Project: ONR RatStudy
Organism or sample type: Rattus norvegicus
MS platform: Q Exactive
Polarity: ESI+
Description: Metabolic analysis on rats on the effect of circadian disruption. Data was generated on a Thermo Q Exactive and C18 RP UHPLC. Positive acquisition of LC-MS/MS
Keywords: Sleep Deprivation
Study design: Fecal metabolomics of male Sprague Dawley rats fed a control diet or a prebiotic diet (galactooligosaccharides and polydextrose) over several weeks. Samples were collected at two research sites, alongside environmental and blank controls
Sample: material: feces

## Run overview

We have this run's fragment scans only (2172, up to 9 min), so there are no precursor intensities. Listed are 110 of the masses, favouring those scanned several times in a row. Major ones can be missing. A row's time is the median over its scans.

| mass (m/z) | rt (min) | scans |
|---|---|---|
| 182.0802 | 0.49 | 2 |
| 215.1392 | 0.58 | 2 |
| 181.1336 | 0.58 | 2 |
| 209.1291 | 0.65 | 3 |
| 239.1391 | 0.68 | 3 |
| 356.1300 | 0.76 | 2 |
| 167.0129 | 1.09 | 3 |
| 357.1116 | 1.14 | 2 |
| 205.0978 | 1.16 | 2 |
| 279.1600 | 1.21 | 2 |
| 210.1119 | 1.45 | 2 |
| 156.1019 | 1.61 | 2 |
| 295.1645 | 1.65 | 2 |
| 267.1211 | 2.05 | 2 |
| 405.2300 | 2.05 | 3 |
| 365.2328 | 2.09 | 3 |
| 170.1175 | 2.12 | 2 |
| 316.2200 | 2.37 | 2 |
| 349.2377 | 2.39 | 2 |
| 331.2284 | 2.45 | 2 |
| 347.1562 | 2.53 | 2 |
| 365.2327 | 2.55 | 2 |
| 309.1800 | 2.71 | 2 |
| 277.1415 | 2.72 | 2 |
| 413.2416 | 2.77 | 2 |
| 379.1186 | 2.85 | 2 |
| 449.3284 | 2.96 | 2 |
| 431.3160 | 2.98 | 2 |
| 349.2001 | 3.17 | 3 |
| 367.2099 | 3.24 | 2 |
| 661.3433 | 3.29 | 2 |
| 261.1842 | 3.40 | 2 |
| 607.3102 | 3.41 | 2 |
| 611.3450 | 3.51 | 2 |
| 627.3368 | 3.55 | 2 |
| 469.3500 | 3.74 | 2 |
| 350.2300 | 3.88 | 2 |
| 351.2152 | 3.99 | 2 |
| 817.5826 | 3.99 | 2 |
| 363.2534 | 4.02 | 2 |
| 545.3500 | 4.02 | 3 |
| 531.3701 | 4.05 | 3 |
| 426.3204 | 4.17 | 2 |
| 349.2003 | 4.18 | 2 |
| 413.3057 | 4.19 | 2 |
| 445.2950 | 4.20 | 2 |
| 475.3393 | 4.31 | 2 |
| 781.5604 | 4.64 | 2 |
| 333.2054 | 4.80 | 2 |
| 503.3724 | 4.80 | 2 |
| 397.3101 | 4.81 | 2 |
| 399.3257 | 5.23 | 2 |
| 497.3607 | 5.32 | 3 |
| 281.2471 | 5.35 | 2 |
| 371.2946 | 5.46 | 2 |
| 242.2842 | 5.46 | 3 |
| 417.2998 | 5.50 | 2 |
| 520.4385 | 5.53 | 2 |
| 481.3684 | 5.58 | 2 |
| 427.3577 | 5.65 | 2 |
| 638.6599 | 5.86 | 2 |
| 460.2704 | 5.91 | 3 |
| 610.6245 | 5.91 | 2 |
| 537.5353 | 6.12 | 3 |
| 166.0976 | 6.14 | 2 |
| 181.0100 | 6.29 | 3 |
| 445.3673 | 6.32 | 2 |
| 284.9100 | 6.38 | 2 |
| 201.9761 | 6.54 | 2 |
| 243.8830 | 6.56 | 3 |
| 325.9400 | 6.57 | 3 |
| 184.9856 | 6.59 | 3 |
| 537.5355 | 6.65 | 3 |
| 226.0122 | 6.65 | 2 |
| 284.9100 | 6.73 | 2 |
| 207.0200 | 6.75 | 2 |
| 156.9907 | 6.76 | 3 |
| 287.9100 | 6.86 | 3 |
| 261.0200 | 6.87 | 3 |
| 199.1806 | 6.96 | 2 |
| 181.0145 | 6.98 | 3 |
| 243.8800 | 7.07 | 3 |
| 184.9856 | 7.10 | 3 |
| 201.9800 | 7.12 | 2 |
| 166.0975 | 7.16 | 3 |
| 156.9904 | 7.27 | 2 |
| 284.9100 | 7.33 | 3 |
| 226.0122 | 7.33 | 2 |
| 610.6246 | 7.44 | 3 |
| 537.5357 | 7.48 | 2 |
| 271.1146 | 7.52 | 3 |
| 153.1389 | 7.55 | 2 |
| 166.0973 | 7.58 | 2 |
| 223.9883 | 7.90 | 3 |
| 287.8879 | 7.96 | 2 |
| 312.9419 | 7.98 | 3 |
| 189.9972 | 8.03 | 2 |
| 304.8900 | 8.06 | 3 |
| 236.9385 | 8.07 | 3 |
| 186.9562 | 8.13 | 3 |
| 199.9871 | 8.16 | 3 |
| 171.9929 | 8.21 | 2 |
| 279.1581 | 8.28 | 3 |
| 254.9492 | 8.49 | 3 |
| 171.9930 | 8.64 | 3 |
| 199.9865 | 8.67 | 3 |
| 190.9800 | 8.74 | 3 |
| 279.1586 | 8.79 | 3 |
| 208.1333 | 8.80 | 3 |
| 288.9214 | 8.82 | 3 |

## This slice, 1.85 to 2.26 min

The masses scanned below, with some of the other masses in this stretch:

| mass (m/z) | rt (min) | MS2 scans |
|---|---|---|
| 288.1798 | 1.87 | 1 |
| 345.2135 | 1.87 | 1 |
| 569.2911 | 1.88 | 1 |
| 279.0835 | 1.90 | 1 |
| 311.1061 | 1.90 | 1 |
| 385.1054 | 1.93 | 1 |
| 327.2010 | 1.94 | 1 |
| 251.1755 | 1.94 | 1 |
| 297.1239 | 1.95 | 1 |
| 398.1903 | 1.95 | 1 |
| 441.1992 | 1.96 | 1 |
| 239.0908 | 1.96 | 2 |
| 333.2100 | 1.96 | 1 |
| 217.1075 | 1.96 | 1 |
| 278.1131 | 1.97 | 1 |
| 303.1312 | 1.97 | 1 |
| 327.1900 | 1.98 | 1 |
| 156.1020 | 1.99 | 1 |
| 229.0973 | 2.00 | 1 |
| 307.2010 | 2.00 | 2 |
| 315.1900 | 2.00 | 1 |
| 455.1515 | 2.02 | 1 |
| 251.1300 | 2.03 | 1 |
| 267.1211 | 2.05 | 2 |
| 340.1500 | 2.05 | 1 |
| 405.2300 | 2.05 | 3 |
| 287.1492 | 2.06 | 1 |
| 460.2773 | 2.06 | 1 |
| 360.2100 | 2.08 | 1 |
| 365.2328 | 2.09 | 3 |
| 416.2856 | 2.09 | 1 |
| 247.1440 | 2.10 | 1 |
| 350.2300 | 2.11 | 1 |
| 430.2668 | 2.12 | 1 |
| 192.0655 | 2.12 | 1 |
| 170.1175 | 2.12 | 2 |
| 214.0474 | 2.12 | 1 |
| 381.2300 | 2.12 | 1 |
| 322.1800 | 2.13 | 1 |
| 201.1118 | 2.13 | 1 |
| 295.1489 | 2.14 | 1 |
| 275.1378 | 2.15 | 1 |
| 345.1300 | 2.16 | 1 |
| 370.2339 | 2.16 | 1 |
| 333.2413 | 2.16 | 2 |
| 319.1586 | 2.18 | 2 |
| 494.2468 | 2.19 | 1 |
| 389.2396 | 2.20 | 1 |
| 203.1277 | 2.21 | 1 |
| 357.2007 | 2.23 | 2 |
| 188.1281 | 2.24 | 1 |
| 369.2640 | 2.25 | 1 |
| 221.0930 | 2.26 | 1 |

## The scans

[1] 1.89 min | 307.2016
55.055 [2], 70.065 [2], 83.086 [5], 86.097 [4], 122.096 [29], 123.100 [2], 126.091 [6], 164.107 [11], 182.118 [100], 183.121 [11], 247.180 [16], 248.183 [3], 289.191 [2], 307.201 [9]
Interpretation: Best ion formula, uncertain: C17H27N2O3+. Confidence 0.51.
Peaks:
- 307.201: C17H27N2O3+ (precursor)
- 247.180: C15H23N2O+ (loss of C2H4O2)
- 182.118: C10H16NO2+ (loss of C7H11NO)
- 164.107: C10H14NO+ (loss of C7H13NO2)
- 126.091: C7H12NO+ (loss of C10H15NO2)
- 122.096: C8H12N+ (loss of C9H15NO3)
- 83.086: C6H11+

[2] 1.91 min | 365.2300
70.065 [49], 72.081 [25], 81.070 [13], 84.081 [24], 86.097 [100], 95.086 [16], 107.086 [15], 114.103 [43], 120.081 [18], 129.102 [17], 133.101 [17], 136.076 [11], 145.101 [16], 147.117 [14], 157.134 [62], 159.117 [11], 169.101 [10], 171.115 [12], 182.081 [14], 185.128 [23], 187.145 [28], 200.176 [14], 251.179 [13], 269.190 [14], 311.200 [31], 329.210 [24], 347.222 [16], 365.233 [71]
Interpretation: Mass differences fit 2 H2O to 329.210, 3 H2O to 311.200. Fragments with one fitting formula: 169.101 C13H13+, 159.117 C12H15+, 147.117 C11H15+, 145.101 C11H13+, 133.101 C10H13+, 120.081 C8H10N+, 107.086 C8H11+, 95.086 C7H11+, 86.097 C5H12N+, 84.081 C5H10N+, 81.070 C6H9+, 72.081 C4H10N+, 70.065 C4H8N+.

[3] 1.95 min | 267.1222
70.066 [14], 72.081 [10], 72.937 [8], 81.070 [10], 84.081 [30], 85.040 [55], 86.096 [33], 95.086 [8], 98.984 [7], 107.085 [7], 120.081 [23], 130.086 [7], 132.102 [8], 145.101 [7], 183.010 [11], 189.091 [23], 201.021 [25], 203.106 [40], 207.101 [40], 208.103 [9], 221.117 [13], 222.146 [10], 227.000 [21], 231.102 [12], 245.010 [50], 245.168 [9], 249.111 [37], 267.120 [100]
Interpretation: Mass differences fit H2O to 249.111, CH2O2 to 221.117, C2H4O2 to 207.101, CH2O2 + H2O to 203.106. Fragments with one fitting formula: 120.081 C8H10N+, 107.085 C8H11+, 95.086 C7H11+, 86.096 C5H12N+, 85.040 C3H5N2O+, 84.081 C5H10N+, 81.070 C6H9+, 72.081 C4H10N+, 70.066 C4H8N+.

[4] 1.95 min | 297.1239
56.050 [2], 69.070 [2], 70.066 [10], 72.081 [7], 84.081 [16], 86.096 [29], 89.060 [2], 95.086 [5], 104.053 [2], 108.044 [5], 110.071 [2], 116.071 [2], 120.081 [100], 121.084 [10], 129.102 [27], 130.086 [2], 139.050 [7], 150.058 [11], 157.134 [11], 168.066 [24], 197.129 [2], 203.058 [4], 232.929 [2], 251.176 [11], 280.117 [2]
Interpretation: Likely H-Phe-Met-OH, CSCCC(NC(=O)C(N)Cc1ccccc1)C(=O)O or a close isomer (C14H20N2O3S, [M+H]+). Confidence 0.77.
Structure candidates for C14H20N2O3S [M+H]+, most likely first:
- H-Phe-Met-OH, CSCCC(NC(=O)C(N)Cc1ccccc1)C(=O)O (21%)
- not listed (79%)
Peaks:
- 168.066: C8H10NO3+ (loss of C6H11NS)
- 157.134: C8H17N2O+ (loss of C6H4O2S)
- 150.058: C5H12NO2S+ (loss of C9H9NO)
- 139.050: C6H7N2O2+ (loss of C8H14OS)
- 129.102: C6H13N2O+ (loss of C8H8O2S)
- 120.081: C8H10N+ (loss of C6H11NO3S)
- 108.044: C6H6NO+ (loss of C8H15NO2S)
- 95.086: C7H11+
- 86.096: C5H12N+
- 84.081: C5H10N+
- 72.081: C4H10N+
- 70.066: C4H8N+

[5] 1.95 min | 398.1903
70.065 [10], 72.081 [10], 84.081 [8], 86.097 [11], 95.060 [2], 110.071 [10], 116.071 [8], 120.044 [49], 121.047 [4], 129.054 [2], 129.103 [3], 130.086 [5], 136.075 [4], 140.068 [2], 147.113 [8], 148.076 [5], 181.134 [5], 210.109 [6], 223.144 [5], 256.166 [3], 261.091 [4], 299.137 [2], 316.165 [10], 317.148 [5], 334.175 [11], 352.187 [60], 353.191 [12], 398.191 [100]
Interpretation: Best ion formula, uncertain: C18H28N3O7+. Confidence 0.72.
Peaks:
- 398.191: C18H28N3O7+ (precursor)
- 352.187: C17H26N3O5+ (loss of CH2O2)
- 334.175: C17H24N3O4+ (loss of CH2O2 + H2O)
- 317.148: C17H21N2O4+
- 316.165: C17H22N3O3+
- 256.166: C12H22N3O3+ (loss of C6H6O4)
- 223.144: C12H19N2O2+ (loss of C6H9NO5)
- 210.109: C6H16N3O5+ (loss of C12H12O2)
- 181.134: C10H17N2O+
- 148.076: C9H10NO+
- 147.113: C6H15N2O2+
- 136.075: C8H10NO+
- 130.086: C6H12NO2+
- 129.103: C6H13N2O+
- 120.044: C7H6NO+
- 116.071: C5H10NO2+
- 110.071: C5H8N3+
- 86.097: C5H12N+
- 84.081: C5H10N+
- 72.081: C4H10N+
- 70.065: C4H8N+

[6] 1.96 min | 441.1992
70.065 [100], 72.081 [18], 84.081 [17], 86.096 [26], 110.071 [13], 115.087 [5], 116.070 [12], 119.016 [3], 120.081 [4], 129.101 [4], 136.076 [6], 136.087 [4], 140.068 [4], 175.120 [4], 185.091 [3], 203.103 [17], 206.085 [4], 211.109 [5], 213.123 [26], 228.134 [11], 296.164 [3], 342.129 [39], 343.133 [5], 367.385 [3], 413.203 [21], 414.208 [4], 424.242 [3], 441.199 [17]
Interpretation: Best ion formula, uncertain: C22H30N2NaO6+. This ion alone may not settle the call. Confidence 0.68.
Peaks:
- 441.199: C22H30N2NaO6+ (precursor)
- 413.203: C21H30N2NaO5+ (loss of CO)
- 342.129: C17H21NNaO5+ (loss of C5H9NO)
- 228.134: C13H19NNaO+
- 203.103: C8H15N2O4+
- 175.120: C9H16N2Na+
- 140.068: C5H11NNaO2+
- 136.076: C8H10NO+
- 116.070: C5H10NO2+
- 115.087: C5H11N2O+
- 86.096: C5H12N+
- 84.081: C5H10N+
- 72.081: C4H10N+
- 70.065: C4H8N+

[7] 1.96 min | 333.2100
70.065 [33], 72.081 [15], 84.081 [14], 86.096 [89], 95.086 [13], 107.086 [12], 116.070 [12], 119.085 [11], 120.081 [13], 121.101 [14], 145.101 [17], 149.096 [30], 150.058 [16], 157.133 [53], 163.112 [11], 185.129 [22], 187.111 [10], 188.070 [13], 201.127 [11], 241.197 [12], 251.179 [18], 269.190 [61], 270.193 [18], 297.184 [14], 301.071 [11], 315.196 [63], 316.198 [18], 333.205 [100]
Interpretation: Fragments with one fitting formula: 145.101 C11H13+, 120.081 C8H10N+, 119.085 C9H11+, 116.070 C5H10NO2+, 107.086 C8H11+, 95.086 C7H11+, 86.096 C5H12N+, 84.081 C5H10N+, 72.081 C4H10N+, 70.065 C4H8N+.

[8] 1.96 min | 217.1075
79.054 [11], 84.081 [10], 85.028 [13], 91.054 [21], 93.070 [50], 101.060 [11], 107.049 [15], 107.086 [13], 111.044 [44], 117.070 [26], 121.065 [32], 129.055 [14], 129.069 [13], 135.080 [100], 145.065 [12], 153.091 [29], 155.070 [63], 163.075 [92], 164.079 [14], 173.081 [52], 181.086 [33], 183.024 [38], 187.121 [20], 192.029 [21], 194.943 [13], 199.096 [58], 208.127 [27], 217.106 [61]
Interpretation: Mass differences fit H2O to 199.096, 2 H2O to 181.086, 3 H2O to 163.075, CH2O2 + H2O to 153.091. Fragments with one fitting formula: 107.086 C8H11+, 93.070 C7H9+, 85.028 C4H5O2+, 84.081 C5H10N+, 79.054 C6H7+.

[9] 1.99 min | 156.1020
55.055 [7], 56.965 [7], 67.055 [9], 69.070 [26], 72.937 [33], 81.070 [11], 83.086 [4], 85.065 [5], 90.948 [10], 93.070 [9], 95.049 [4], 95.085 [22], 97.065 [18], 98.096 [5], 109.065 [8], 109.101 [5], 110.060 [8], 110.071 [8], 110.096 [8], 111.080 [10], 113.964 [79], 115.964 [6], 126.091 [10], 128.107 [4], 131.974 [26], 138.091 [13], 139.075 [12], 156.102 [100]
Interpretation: Composition C8H14NO2+; not identified further. Confidence 0.92.
Peaks:
- 156.102: C8H14NO2+ (precursor)
- 139.075: C8H11O2+ (loss of NH3)
- 138.091: C8H12NO+ (loss of H2O)
- 128.107: C7H14NO+ (loss of CO)
- 126.091: C7H12NO+ (loss of CH2O)
- 111.080: C7H11O+ (loss of CH3NO)
- 110.096: C7H12N+ (loss of CH2O2)
- 110.060: C6H8NO+ (loss of C2H6O)
- 109.065: C7H9O+ (loss of CH5NO)
- 98.096: C6H12N+ (loss of C2H2O2)
- 97.065: C6H9O+ (loss of C2H5NO)
- 95.085: C7H11+ (loss of CH3NO2)
- 95.049: C6H7O+ (loss of C2H7NO)
- 93.070: C7H9+ (loss of CH5NO2)
- 85.065: C5H9O+ (loss of C3H5NO)
- 83.086: C6H11+ (loss of C2H3NO2)
- 81.070: C6H9+ (loss of C2H5NO2)
- 69.070: C5H9+ (loss of C3H5NO2)
- 67.055: C5H7+ (loss of C3H7NO2)
- 55.055: C4H7+ (loss of C4H7NO2)

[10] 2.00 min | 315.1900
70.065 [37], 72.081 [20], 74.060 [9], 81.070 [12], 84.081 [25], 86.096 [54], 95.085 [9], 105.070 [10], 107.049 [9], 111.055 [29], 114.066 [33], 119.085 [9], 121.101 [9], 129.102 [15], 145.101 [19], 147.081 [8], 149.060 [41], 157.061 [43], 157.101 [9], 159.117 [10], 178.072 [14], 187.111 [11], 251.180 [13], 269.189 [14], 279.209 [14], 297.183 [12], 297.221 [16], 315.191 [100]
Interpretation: Best ion formula, uncertain: C15H27N2O5+. This ion alone may not settle the call. Confidence 0.67.
Peaks:
- 315.191: C15H27N2O5+ (precursor)
- 297.183: C15H25N2O4+ (loss of H2O)
- 187.111: C13H15O+
- 178.072: C6H12NO5+ (loss of C9H15N)
- 159.117: C12H15+
- 157.101: C12H13+
- 157.061: C6H9N2O3+ (loss of C9H18O2)
- 149.060: C9H9O2+
- 147.081: C10H11O+
- 145.101: C11H13+
- 129.102: C6H13N2O+ (loss of C9H14O4)
- 119.085: C9H11+ (loss of C6H16N2O5)
- 111.055: C5H7N2O+
- 107.049: C7H7O+
- 105.070: C8H9+
- 95.085: C7H11+
- 86.096: C5H12N+
- 84.081: C5H10N+
- 81.070: C6H9+
- 74.060: C3H8NO+
- 72.081: C4H10N+
- 70.065: C4H8N+

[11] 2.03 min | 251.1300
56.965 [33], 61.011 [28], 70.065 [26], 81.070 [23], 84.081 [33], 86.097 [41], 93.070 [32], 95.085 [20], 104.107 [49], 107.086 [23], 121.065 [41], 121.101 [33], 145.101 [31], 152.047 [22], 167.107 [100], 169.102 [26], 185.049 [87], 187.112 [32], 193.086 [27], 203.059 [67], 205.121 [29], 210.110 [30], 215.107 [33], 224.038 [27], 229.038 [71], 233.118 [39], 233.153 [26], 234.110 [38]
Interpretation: Fragments with one fitting formula: 145.101 C11H13+, 107.086 C8H11+, 95.085 C7H11+, 93.070 C7H9+, 86.097 C5H12N+, 84.081 C5H10N+, 81.070 C6H9+, 70.065 C4H8N+.

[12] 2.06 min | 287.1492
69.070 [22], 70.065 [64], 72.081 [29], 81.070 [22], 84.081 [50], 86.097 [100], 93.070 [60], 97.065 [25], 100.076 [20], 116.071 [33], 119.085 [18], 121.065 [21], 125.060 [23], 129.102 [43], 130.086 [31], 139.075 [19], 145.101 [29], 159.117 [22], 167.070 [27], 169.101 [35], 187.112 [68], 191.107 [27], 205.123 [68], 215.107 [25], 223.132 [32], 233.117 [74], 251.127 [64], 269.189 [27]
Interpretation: Mass differences fit 3 H2O to 233.117, CH2O2 + H2O to 223.132. Fragments with one fitting formula: 119.085 C9H11+, 116.071 C5H10NO2+, 93.070 C7H9+, 86.097 C5H12N+, 84.081 C5H10N+, 81.070 C6H9+, 72.081 C4H10N+, 70.065 C4H8N+, 69.070 C5H9+.

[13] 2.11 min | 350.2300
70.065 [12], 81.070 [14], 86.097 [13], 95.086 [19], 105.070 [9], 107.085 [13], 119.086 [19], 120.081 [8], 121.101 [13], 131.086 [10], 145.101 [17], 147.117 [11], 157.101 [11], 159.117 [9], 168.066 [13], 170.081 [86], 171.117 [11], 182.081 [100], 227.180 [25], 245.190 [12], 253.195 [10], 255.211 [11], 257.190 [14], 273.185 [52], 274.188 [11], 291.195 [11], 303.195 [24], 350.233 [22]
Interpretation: Best ion formula, uncertain: C20H32NO4+. Confidence 0.78.
Peaks:
- 350.233: C20H32NO4+ (precursor)
- 303.195: C19H27O3+ (loss of CH5NO)
- 291.195: C18H27O3+ (loss of C2H5NO)
- 273.185: C18H25O2+ (loss of C2H7NO2)
- 257.190: C18H25O+ (loss of C2H7NO3)
- 255.211: C19H27+ (loss of CH5NO4)
- 253.195: C19H25+
- 245.190: C17H25O+ (loss of C3H7NO3)
- 227.180: C17H23+ (loss of C3H9NO4)
- 182.081: C9H12NO3+ (loss of C11H20O)
- 171.117: C13H15+ (loss of C7H17NO4)
- 170.081: C8H12NO3+ (loss of C12H20O)
- 168.066: C8H10NO3+ (loss of C12H22O)
- 159.117: C12H15+ (loss of C8H17NO4)
- 157.101: C12H13+ (loss of C8H19NO4)
- 147.117: C11H15+
- 145.101: C11H13+
- 131.086: C10H11+
- 120.081: C8H10N+
- 119.086: C9H11+
- 107.085: C8H11+
- 105.070: C8H9+
- 95.086: C7H11+
- 86.097: C5H12N+
- 81.070: C6H9+
- 70.065: C4H8N+

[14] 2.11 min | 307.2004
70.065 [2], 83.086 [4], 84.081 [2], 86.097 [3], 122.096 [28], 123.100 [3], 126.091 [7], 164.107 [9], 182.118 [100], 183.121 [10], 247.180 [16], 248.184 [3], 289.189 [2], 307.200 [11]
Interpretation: Best ion formula, uncertain: C17H27N2O3+. Confidence 0.51.
Peaks:
- 307.200: C17H27N2O3+ (precursor)
- 247.180: C15H23N2O+ (loss of C2H4O2)
- 182.118: C10H16NO2+ (loss of C7H11NO)
- 164.107: C10H14NO+ (loss of C7H13NO2)
- 126.091: C7H12NO+ (loss of C10H15NO2)
- 122.096: C8H12N+ (loss of C9H15NO3)
- 83.086: C6H11+

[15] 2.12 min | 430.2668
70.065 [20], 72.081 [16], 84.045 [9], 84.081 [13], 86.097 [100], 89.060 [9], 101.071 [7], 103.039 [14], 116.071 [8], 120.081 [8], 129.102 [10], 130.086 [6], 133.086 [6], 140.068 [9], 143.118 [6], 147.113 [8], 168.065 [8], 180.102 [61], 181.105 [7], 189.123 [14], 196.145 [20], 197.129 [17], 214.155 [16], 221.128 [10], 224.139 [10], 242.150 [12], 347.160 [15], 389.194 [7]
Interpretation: Best ion formula, uncertain: C19H36N5O6+. This scan alone may not settle the call. Confidence 0.64.
Peaks:
- 242.150: C11H20N3O3+ (loss of C8H16N2O3)
- 224.139: C11H18N3O2+
- 221.128: C12H17N2O2+
- 214.155: C10H20N3O2+
- 197.129: C10H17N2O2+
- 196.145: C10H18N3O+
- 189.123: C8H17N2O3+
- 180.102: C10H14NO2+
- 168.065: C8H10NO3+
- 147.113: C6H15N2O2+
- 143.118: C7H15N2O+
- 133.086: C6H13O3+
- 130.086: C6H12NO2+
- 129.102: C6H13N2O+
- 120.081: C8H10N+
- 116.071: C5H10NO2+
- 103.039: C4H7O3+
- 101.071: C4H9N2O+
- 89.060: C4H9O2+
- 86.097: C5H12N+
- 84.081: C5H10N+
- 84.045: C4H6NO+
- 72.081: C4H10N+
- 70.065: C4H8N+

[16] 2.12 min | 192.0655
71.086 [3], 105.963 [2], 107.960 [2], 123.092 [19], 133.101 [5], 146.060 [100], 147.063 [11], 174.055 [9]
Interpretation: [M+H]+ of C10H9NO3; best candidate, uncertain: 5-hydroxyindole-3-acetic acid, O=C(O)Cc1c[nH]c2ccc(O)cc12. Confidence 0.52. Likely class: Indoles and derivatives. This scan alone may not settle the call.
Structure candidates for C10H9NO3 [M+H]+, most likely first:
- 5-hydroxyindole-3-acetic acid, O=C(O)Cc1c[nH]c2ccc(O)cc12 (52%)
- (2-oxo-2,3-dihydro-1H-indol-3-yl)acetic acid, O=C(O)CC1C(O)=Nc2ccccc21 (6%)
- not listed (42%)
Peaks:
- 174.055: C10H8NO2+ (loss of H2O)
- 146.060: C9H8NO+ (loss of CH2O2)

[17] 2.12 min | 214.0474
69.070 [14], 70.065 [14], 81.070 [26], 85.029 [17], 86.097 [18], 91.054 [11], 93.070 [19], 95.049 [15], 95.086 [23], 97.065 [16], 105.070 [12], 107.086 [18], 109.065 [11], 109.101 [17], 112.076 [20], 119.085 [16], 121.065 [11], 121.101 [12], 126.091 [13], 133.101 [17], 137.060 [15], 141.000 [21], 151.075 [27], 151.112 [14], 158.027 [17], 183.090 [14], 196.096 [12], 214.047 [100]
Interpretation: Elutes with scan 16, and together they fit one molecule, C10H9NO3, as [M+H]+ there and [M+Na]+ here. That would make the ion C10H9NNaO3+.

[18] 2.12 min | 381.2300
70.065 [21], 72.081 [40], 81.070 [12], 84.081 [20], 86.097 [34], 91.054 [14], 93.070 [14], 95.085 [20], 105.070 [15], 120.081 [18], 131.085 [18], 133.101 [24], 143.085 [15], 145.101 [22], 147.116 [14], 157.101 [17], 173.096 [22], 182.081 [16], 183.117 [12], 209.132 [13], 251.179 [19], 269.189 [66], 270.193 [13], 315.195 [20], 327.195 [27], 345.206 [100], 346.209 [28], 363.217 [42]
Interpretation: Ranked ion formulas (unconfirmed): C22H29N4O2+ 0.14. Fragments with one fitting formula: 157.101 C12H13+, 147.116 C11H15+, 145.101 C11H13+, 143.085 C11H11+, 133.101 C10H13+, 131.085 C10H11+, 120.081 C8H10N+, 105.070 C8H9+, 95.085 C7H11+, 93.070 C7H9+, 91.054 C7H7+, 86.097 C5H12N+, 84.081 C5H10N+, 81.070 C6H9+, 72.081 C4H10N+, 70.065 C4H8N+.

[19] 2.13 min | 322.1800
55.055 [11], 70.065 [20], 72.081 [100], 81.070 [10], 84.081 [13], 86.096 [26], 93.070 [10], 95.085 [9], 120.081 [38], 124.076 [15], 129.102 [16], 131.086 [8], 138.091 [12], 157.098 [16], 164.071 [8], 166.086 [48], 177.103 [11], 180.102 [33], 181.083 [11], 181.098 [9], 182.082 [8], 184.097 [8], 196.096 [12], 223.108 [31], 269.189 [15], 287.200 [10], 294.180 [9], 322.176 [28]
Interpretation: Fragments with one fitting formula: 131.086 C10H11+, 120.081 C8H10N+, 95.085 C7H11+, 93.070 C7H9+, 86.096 C5H12N+, 84.081 C5H10N+, 81.070 C6H9+, 72.081 C4H10N+, 70.065 C4H8N+, 55.055 C4H7+.

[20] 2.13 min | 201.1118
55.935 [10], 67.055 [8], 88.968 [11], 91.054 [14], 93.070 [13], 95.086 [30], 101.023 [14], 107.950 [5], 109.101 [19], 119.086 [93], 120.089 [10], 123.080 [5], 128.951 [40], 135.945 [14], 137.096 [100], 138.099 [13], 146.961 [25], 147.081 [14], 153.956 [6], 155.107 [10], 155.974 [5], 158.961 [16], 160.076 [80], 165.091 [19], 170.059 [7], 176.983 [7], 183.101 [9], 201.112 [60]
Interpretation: C10H17O4+; most likely C10H16O4 as [M+H]+. No structure assigned. Confidence 0.77.
Peaks:
- 201.112: C10H17O4+ (precursor)
- 183.101: C10H15O3+ (loss of H2O)
- 165.091: C10H13O2+ (loss of 2 H2O)
- 155.107: C9H15O2+ (loss of CH2O2)
- 147.081: C10H11O+ (loss of 3 H2O)
- 137.096: C9H13O+ (loss of CH2O2 + H2O)
- 123.080: C8H11O+ (loss of C2H6O3)
- 119.086: C9H11+
- 109.101: C8H13+ (loss of C2H4O4)
- 101.023: C4H5O3+ (loss of C6H12O)
- 95.086: C7H11+ (loss of C3H6O4)
- 93.070: C7H9+ (loss of C3H8O4)
- 91.054: C7H7+
- 67.055: C5H7+ (loss of C5H10O4)

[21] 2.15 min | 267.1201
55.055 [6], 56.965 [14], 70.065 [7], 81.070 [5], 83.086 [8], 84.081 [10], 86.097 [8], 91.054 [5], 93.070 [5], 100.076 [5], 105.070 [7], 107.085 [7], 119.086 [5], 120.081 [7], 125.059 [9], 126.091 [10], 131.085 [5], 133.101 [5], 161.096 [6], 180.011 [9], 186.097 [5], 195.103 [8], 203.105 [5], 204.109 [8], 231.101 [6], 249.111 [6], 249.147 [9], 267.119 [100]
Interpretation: Mass differences fit H2O to 249.111, CH2O2 + H2O to 203.105. Fragments with one fitting formula: 131.085 C10H11+, 120.081 C8H10N+, 107.085 C8H11+, 105.070 C8H9+, 93.070 C7H9+, 91.054 C7H7+, 86.097 C5H12N+, 84.081 C5H10N+, 83.086 C6H11+, 81.070 C6H9+, 70.065 C4H8N+, 55.055 C4H7+.

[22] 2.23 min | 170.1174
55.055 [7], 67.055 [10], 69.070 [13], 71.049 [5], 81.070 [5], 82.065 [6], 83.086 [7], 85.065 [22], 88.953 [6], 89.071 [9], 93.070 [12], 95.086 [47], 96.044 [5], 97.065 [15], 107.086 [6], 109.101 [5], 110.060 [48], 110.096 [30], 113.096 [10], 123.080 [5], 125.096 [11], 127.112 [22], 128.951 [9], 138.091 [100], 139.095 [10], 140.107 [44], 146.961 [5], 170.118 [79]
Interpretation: C9H16NO2+; most likely C9H15NO2 as [M+H]+. No structure assigned. Confidence 0.84.
Peaks:
- 170.118: C9H16NO2+ (precursor)
- 140.107: C8H14NO+ (loss of CH2O)
- 138.091: C8H12NO+ (loss of CH4O)
- 127.112: C8H15O+ (loss of HNCO)
- 125.096: C8H13O+ (loss of CH3NO)
- 123.080: C8H11O+ (loss of CH5NO)
- 113.096: C7H13O+ (loss of C2H3NO)
- 110.096: C7H12N+ (loss of C2H4O2)
- 110.060: C6H8NO+ (loss of C3H8O)
- 109.101: C8H13+ (loss of CH3NO2)
- 107.086: C8H11+ (loss of CH5NO2)
- 97.065: C6H9O+ (loss of C3H7NO)
- 96.044: C5H6NO+ (loss of C4H10O)
- 95.086: C7H11+ (loss of C2H5NO2)
- 93.070: C7H9+ (loss of C2H7NO2)
- 85.065: C5H9O+ (loss of C4H7NO)
- 83.086: C6H11+ (loss of C3H5NO2)
- 82.065: C5H8N+ (loss of C4H8O2)
- 81.070: C6H9+ (loss of C3H7NO2)
- 71.049: C4H7O+ (loss of C5H9NO)
- 69.070: C5H9+ (loss of C4H7NO2)
- 67.055: C5H7+ (loss of C4H9NO2)
- 55.055: C4H7+ (loss of C5H9NO2)

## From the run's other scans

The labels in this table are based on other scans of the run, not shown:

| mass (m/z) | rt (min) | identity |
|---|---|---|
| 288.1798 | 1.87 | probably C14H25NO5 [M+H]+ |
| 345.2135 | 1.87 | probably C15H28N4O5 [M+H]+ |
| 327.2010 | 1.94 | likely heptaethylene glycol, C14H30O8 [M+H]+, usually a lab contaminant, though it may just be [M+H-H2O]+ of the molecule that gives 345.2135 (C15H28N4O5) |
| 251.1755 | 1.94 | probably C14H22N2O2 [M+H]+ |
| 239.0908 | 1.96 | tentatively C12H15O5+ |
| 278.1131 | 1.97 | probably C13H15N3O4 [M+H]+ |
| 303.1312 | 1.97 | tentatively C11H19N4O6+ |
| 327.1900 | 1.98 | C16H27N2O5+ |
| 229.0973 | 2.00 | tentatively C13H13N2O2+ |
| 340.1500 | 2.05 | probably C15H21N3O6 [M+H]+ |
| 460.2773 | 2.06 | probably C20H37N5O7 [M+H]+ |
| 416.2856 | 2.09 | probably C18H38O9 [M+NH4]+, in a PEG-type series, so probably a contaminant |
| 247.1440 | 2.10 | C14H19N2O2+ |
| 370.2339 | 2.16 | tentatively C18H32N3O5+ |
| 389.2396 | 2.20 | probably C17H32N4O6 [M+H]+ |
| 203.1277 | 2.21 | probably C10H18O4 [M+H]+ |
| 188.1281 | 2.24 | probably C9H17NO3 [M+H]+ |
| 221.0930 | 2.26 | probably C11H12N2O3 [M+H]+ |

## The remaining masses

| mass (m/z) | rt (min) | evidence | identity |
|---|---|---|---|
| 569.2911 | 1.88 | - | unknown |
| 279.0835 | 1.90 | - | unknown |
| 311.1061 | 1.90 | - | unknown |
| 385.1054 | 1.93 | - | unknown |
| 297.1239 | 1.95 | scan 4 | likely H-Phe-Met-OH or an isomer, C14H20N2O3S [M+H]+ |
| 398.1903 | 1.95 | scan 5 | tentatively C18H28N3O7+ |
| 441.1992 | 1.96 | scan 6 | tentatively C22H30N2NaO6+ |
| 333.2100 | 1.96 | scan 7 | unknown |
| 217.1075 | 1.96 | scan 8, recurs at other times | unknown (perhaps background, or a peak's tail) |
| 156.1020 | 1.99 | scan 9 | C8H14NO2+ |
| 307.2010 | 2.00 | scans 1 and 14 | tentatively C17H27N2O3+ |
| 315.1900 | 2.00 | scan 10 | tentatively C15H27N2O5+ |
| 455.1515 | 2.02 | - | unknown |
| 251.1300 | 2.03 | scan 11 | unknown |
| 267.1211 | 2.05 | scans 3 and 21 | unknown |
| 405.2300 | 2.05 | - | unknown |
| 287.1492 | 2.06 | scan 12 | unknown |
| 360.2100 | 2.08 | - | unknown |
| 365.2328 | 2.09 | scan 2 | unknown |
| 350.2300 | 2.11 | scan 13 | tentatively C20H32NO4+ |
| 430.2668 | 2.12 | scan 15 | tentatively C19H36N5O6+ |
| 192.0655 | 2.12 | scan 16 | tentatively 5-hydroxyindole-3-acetic acid, C10H9NO3 [M+H]+ |
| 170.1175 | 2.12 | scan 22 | probably C9H15NO2 [M+H]+ |
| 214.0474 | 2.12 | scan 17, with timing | probably [M+Na]+ of the molecule that gives 192.0655 (tentatively 5-hydroxyindole-3-acetic acid) |
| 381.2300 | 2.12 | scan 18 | unknown |
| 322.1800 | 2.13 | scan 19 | unknown |
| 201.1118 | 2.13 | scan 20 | probably C10H16O4 [M+H]+ |
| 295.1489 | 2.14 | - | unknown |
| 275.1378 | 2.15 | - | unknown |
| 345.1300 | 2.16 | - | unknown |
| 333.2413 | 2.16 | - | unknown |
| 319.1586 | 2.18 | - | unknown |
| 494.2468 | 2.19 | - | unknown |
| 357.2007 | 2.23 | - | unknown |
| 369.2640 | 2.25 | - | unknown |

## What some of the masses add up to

- At 2.12 min, 2 masses probably come from one molecule, tentatively 5-hydroxyindole-3-acetic acid (C10H9NO3): 192.0655 [M+H]+ and 214.0474 [M+Na]+.